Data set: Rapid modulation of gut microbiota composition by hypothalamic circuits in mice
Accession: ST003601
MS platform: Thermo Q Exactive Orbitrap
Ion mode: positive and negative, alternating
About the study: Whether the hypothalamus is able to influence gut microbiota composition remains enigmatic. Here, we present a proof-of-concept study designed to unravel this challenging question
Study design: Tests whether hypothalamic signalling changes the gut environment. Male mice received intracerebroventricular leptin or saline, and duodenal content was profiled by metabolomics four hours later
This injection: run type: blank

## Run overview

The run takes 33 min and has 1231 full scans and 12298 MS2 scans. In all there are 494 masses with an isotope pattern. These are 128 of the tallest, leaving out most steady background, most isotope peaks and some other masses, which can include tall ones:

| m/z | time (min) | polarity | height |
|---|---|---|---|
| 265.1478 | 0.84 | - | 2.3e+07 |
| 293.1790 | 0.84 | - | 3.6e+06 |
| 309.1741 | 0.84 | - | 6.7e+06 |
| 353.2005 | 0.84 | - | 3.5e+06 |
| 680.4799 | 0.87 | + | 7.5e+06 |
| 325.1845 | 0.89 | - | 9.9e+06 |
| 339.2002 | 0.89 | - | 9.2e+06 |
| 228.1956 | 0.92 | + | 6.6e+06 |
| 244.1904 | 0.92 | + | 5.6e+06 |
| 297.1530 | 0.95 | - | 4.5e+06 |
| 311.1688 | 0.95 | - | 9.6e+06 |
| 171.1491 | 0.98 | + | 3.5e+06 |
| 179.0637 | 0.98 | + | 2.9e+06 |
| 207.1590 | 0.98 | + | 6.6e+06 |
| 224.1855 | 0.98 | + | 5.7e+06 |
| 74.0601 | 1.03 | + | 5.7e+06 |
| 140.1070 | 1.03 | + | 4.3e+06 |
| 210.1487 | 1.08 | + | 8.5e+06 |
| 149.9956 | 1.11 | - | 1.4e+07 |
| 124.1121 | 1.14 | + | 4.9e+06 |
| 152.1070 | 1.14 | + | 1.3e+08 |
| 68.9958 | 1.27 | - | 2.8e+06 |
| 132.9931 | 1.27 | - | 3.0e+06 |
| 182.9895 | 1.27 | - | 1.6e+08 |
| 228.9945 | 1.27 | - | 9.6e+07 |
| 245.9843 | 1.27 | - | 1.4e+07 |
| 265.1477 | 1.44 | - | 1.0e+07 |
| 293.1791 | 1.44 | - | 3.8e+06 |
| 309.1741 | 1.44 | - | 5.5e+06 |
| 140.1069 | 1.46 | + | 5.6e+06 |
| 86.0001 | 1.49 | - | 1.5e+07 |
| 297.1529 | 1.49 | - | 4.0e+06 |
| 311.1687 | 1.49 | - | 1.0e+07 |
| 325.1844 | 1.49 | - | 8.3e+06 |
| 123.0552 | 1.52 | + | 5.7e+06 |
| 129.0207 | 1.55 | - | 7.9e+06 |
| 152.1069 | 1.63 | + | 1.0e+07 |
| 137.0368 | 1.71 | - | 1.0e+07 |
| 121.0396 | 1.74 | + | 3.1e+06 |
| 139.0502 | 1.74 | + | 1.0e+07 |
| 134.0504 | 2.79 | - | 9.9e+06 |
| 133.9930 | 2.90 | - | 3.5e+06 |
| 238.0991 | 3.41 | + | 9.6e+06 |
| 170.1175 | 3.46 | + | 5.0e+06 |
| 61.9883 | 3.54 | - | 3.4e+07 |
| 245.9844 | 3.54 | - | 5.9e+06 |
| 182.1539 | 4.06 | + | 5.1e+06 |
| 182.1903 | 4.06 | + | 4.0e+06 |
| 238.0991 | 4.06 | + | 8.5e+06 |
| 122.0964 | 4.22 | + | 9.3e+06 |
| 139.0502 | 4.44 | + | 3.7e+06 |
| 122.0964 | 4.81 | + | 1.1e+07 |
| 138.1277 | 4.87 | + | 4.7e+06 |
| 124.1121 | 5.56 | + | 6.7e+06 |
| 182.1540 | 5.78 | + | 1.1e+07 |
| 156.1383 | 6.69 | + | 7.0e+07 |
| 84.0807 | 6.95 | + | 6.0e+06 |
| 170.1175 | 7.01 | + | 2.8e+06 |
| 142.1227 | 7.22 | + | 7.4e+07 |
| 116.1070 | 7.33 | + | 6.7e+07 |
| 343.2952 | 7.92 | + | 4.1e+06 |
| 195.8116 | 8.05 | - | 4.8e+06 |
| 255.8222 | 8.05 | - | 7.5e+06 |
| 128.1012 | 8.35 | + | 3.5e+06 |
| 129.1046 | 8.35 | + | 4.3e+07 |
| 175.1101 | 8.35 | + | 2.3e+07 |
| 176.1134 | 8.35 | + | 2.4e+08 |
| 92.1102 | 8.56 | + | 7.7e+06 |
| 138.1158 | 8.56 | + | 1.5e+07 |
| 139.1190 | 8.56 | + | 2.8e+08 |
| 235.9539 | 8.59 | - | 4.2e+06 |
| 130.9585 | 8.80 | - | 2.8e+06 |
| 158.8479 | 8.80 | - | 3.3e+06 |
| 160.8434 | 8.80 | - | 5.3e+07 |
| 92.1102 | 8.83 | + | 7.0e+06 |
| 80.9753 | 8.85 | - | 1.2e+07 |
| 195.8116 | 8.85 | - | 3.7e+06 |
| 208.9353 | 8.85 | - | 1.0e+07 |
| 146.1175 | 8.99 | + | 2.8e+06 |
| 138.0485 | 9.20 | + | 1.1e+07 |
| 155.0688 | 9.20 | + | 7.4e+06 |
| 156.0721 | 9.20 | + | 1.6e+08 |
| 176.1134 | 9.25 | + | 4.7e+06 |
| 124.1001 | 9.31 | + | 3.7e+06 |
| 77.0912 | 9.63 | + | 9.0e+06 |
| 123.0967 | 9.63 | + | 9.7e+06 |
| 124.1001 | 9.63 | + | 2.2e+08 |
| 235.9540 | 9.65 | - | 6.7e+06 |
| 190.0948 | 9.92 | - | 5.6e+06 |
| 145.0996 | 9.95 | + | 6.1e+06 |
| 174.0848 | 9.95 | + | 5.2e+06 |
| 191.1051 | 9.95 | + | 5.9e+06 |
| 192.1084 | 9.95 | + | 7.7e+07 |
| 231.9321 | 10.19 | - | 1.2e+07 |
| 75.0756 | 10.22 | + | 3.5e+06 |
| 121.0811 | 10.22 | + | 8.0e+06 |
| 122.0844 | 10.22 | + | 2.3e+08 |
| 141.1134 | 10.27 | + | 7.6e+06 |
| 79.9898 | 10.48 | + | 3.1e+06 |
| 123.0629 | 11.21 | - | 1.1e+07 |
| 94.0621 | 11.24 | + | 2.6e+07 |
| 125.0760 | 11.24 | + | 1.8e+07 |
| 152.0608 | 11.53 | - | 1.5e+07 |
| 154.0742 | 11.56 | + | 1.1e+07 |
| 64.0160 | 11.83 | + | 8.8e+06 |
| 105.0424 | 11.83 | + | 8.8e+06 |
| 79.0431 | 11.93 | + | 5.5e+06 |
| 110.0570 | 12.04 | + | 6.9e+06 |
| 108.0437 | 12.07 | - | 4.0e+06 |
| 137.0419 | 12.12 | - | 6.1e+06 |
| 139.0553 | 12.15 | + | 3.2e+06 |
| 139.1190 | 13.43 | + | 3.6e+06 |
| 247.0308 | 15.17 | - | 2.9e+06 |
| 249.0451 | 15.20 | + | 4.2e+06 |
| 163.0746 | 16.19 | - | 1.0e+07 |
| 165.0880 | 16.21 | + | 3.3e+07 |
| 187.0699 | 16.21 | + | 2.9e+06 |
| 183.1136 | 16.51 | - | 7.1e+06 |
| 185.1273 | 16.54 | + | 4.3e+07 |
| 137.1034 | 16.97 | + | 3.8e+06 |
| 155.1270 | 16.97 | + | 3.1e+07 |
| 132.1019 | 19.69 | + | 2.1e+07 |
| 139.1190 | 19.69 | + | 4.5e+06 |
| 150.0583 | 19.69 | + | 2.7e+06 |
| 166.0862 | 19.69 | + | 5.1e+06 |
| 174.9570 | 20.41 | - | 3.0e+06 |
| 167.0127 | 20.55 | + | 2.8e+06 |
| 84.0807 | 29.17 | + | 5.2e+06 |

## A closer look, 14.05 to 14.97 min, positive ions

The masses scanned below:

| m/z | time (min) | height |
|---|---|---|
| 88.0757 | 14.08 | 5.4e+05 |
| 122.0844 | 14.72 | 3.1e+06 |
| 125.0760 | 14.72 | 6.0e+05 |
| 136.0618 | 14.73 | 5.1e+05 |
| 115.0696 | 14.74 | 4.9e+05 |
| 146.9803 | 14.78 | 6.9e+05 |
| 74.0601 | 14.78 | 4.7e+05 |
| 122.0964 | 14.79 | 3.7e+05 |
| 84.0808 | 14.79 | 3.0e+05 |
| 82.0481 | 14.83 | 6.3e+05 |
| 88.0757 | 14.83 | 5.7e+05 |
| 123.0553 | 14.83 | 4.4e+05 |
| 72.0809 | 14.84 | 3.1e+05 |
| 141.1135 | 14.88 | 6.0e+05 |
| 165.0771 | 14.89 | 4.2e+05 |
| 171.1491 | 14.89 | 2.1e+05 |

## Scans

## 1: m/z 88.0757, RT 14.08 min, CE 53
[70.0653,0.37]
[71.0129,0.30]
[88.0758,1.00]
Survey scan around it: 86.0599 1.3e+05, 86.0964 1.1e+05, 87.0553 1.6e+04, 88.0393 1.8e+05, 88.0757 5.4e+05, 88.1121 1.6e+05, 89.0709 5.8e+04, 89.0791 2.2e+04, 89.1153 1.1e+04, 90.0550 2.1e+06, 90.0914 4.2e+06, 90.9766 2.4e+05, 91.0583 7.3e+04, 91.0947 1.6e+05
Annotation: Ion C4H10NO+, likely [M+H]+ of C4H9NO; structure open. Estimated probability 0.93.
Assigned peaks: m/z 70.0653 C4H8N+ (loss of H2O); m/z 88.0758 C4H10NO+ precursor
Candidates for C4H9NO [M+H]+, with the chance of each: 0.15 2-(1-Aziridinyl)ethanol, OCCN1CC1; 0.06 pyrrolidin-3-ol, OC1CCNC1; 0.06 Morpholine, C1COCCN1; 0.04 3-aminobutan-2-one, CC(=O)C(C)N; 0.69 none of these

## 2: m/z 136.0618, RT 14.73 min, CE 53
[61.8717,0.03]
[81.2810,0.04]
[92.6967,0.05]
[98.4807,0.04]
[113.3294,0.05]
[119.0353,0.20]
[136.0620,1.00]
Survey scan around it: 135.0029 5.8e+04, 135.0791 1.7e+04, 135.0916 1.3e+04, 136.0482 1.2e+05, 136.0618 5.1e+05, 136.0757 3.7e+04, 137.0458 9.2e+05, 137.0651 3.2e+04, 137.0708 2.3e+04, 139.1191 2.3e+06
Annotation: Composition C5H6N5+; not identified further. A better scan would help confirm this.

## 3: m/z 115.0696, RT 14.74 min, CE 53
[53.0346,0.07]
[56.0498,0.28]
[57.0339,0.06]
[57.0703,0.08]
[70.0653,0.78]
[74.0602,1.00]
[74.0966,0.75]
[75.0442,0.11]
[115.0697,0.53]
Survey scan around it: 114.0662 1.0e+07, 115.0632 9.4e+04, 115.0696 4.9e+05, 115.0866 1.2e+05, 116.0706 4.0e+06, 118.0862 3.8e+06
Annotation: Tentative composition C4H8N3O+. The selected precursor is its M+1 isotope peak.

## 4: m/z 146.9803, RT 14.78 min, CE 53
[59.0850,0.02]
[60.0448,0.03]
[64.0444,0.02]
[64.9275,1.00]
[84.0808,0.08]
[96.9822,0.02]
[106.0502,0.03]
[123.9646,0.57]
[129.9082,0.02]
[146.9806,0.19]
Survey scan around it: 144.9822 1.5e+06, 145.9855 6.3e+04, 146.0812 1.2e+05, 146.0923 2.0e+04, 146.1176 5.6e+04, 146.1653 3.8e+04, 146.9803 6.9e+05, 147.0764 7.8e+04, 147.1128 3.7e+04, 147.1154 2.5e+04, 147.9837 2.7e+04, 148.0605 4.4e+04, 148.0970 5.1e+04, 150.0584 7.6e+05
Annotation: Reads as inorganic or metal-containing ion. Estimated probability 0.80.

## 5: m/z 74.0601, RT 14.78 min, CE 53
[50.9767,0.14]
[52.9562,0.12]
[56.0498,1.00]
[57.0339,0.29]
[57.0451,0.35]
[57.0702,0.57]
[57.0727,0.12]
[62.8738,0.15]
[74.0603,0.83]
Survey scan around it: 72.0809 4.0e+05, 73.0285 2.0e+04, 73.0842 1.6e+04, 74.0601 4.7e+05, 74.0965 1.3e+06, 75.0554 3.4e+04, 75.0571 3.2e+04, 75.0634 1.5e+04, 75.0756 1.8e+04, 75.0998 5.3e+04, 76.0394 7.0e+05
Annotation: Composition C3H8NO+; not identified further. A better scan would help confirm this. The spectrum may be mixed.

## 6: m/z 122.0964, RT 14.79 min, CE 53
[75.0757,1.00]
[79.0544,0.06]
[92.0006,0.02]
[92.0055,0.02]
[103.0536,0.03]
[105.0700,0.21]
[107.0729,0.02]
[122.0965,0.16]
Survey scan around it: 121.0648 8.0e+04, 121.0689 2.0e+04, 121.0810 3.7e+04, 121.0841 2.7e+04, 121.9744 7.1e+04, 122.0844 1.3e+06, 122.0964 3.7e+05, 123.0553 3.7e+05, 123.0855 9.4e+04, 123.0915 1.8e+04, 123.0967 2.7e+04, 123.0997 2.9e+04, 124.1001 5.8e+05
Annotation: Composition C8H12N+; not identified further. Much of the strong signal is not assigned to this ion. The spectrum may be mixed.

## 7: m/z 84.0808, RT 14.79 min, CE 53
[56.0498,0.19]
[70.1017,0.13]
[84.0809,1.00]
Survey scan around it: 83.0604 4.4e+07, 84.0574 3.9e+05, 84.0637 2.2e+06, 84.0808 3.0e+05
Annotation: Composition C5H10N+; not identified further. A better scan would help confirm this. Estimated probability 0.98. The spectrum may be mixed.
Assigned peaks: m/z 56.0498 C3H6N+ (loss of C2H4); m/z 84.0809 C5H10N+ precursor

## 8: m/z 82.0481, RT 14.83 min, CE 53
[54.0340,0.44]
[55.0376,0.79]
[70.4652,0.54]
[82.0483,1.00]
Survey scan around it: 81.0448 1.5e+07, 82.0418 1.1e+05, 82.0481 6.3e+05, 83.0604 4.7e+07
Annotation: Composition C4H5N2+; not identified further. The selected precursor is its M+1 isotope peak.

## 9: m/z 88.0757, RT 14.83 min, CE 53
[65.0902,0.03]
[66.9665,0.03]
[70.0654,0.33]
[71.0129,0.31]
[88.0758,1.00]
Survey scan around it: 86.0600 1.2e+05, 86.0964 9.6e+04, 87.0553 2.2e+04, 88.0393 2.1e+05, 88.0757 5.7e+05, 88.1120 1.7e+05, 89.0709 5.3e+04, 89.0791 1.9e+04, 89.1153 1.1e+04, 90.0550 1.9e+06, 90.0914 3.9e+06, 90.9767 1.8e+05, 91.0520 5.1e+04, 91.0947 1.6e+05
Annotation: Ion C4H10NO+, likely [M+H]+ of C4H9NO; structure open. Estimated probability 0.84.
Assigned peaks: m/z 70.0654 C4H8N+ (loss of H2O); m/z 88.0758 C4H10NO+ precursor
Candidates for C4H9NO [M+H]+, with the chance of each: 0.32 2-(1-Aziridinyl)ethanol, OCCN1CC1; 0.06 2-aminobut-3-en-2-ol, C=CC(C)(N)O; 0.05 (1-methylaziridin-2-yl)methanol, CN1CC1CO; 0.57 none of these

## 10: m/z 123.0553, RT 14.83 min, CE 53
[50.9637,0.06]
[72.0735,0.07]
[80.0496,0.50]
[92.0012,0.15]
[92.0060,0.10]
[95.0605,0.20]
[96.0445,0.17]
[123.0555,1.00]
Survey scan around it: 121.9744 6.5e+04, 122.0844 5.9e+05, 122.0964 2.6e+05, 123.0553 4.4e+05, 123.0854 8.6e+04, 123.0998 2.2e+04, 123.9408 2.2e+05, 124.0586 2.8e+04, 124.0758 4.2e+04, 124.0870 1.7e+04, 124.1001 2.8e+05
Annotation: Likely Nicotinamide, NC(=O)c1cccnc1 (C6H6N2O, [M+H]+). Estimated probability 0.86.
Assigned peaks: m/z 80.0496 C5H6N+ (loss of HNCO); m/z 95.0605 C5H7N2+ (loss of CO); m/z 96.0445 C5H6NO+ (loss of HCN); m/z 123.0555 C6H7N2O+ precursor
Candidates for C6H6N2O [M+H]+, with the chance of each: 0.86 Nicotinamide, NC(=O)c1cccnc1; 0.04 Isonicotinamide, NC(=O)c1ccncc1; 0.10 none of these

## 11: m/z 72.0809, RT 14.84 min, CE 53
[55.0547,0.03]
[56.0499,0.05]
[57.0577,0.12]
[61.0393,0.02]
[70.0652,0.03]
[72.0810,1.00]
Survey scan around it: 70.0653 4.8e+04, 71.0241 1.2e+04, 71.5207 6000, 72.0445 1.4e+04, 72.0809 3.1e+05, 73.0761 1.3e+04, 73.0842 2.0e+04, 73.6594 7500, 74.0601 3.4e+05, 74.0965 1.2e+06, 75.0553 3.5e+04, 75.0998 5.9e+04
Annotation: Composition C4H10N+; not identified further. Estimated probability 1.00.
Assigned peaks: m/z 55.0547 C4H7+ (loss of NH3); m/z 56.0499 C3H6N+ (loss of CH4); m/z 72.0810 C4H10N+ precursor

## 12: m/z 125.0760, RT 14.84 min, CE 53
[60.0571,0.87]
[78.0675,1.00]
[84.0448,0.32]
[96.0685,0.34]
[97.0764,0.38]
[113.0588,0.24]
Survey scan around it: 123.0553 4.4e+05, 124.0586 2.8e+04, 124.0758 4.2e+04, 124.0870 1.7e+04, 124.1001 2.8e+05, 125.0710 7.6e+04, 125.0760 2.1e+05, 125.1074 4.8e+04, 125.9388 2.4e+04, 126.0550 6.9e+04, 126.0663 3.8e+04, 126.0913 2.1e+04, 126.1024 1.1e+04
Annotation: Unknown.

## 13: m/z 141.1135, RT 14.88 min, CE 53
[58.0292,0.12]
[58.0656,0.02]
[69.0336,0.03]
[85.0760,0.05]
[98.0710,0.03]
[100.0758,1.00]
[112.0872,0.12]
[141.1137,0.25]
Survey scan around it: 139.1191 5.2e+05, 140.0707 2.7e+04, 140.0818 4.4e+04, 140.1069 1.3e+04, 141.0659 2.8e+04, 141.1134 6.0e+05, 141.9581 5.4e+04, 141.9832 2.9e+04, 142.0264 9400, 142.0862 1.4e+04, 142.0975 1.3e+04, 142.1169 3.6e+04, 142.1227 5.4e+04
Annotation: Composition C6H13N4+; not identified further.

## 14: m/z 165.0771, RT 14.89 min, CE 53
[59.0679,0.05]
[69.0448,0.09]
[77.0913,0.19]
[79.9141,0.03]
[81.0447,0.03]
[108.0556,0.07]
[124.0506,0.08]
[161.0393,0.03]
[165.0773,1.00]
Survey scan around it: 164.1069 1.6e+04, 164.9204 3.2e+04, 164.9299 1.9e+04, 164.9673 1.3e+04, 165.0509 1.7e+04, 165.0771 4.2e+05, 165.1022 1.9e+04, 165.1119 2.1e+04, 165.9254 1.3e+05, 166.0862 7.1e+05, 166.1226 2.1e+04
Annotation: Tentative composition C7H9N4O+.

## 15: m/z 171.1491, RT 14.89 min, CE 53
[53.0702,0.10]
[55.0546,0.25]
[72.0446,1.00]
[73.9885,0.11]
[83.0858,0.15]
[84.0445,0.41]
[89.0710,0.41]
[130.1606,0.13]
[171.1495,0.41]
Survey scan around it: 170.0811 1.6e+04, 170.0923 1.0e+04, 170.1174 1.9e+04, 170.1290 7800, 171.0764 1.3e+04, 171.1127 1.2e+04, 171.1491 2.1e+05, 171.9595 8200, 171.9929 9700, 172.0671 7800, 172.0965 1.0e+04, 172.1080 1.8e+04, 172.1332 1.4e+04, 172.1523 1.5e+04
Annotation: [M+H]+ of C9H18N2O; best candidate, uncertain: 3-Cyclohexyl-1,1-dimethylurea, CN(C)C(=O)NC1CCCCC1. Estimated probability 0.59.
Assigned peaks: m/z 55.0546 C4H7+ (loss of C5H12N2O); m/z 72.0446 C3H6NO+ (loss of C6H13N); m/z 83.0858 C6H11+ (loss of C3H8N2O); m/z 84.0445 C4H6NO+ (loss of C5H13N); m/z 89.0710 C3H9N2O+ (loss of C6H10); m/z 171.1495 C9H19N2O+ precursor
Candidates for C9H18N2O [M+H]+, with the chance of each: 0.59 3-Cyclohexyl-1,1-dimethylurea, CN(C)C(=O)NC1CCCCC1; 0.10 N,N,4,4,6-pentamethyl-5,6-dihydro-1,3-oxazin-2-amine, CC1CC(C)(C)N=C(N(C)C)O1; 0.31 none of these

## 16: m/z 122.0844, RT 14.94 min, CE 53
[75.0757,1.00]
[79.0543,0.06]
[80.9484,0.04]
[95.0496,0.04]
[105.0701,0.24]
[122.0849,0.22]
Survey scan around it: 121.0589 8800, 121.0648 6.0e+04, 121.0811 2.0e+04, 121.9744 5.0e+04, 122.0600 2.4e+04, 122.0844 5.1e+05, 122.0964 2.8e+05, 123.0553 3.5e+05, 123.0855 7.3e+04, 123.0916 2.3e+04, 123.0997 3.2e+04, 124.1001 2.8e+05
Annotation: Unknown.

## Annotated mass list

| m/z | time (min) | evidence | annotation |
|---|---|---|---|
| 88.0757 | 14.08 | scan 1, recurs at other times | probably C4H9NO [M+H]+ (perhaps background, or a peak's tail) |
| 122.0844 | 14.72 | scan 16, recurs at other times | unassigned (perhaps background, or a peak's tail) |
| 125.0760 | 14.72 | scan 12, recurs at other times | unassigned (perhaps background, or a peak's tail) |
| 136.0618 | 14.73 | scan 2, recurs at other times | probably C5H6N5+ (perhaps background, or a peak's tail) |
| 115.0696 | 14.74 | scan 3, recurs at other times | perhaps an isotope peak of C4H8N3O+ (perhaps background, or a peak's tail) |
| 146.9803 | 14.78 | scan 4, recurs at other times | probably an inorganic or metal-containing ion (perhaps background, or a peak's tail) |
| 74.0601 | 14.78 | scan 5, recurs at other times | probably C3H8NO+ (the spectrum may be mixed) (perhaps background, or a peak's tail) |
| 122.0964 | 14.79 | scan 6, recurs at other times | probably C8H12N+ (the spectrum may be mixed) (perhaps background, or a peak's tail) |
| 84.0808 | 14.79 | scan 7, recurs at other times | probably C5H10N+ (the spectrum may be mixed) (perhaps background, or a peak's tail) |
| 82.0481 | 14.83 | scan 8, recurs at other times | perhaps an isotope peak of C4H5N2+ (perhaps background, or a peak's tail) |
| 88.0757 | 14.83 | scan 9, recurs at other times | probably C4H9NO [M+H]+ (perhaps background, or a peak's tail) |
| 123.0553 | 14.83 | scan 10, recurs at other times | likely Nicotinamide, C6H6N2O [M+H]+ (perhaps background, or a peak's tail) |
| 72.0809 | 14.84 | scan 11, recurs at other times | C4H10N+ (perhaps background, or a peak's tail) |
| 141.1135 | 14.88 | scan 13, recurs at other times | probably C6H13N4+ (perhaps background, or a peak's tail) |
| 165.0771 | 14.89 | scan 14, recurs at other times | tentatively C7H9N4O+ (perhaps background, or a peak's tail) |
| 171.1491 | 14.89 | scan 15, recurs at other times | tentatively 3-Cyclohexyl-1,1-dimethylurea, C9H18N2O [M+H]+ (perhaps background, or a peak's tail) |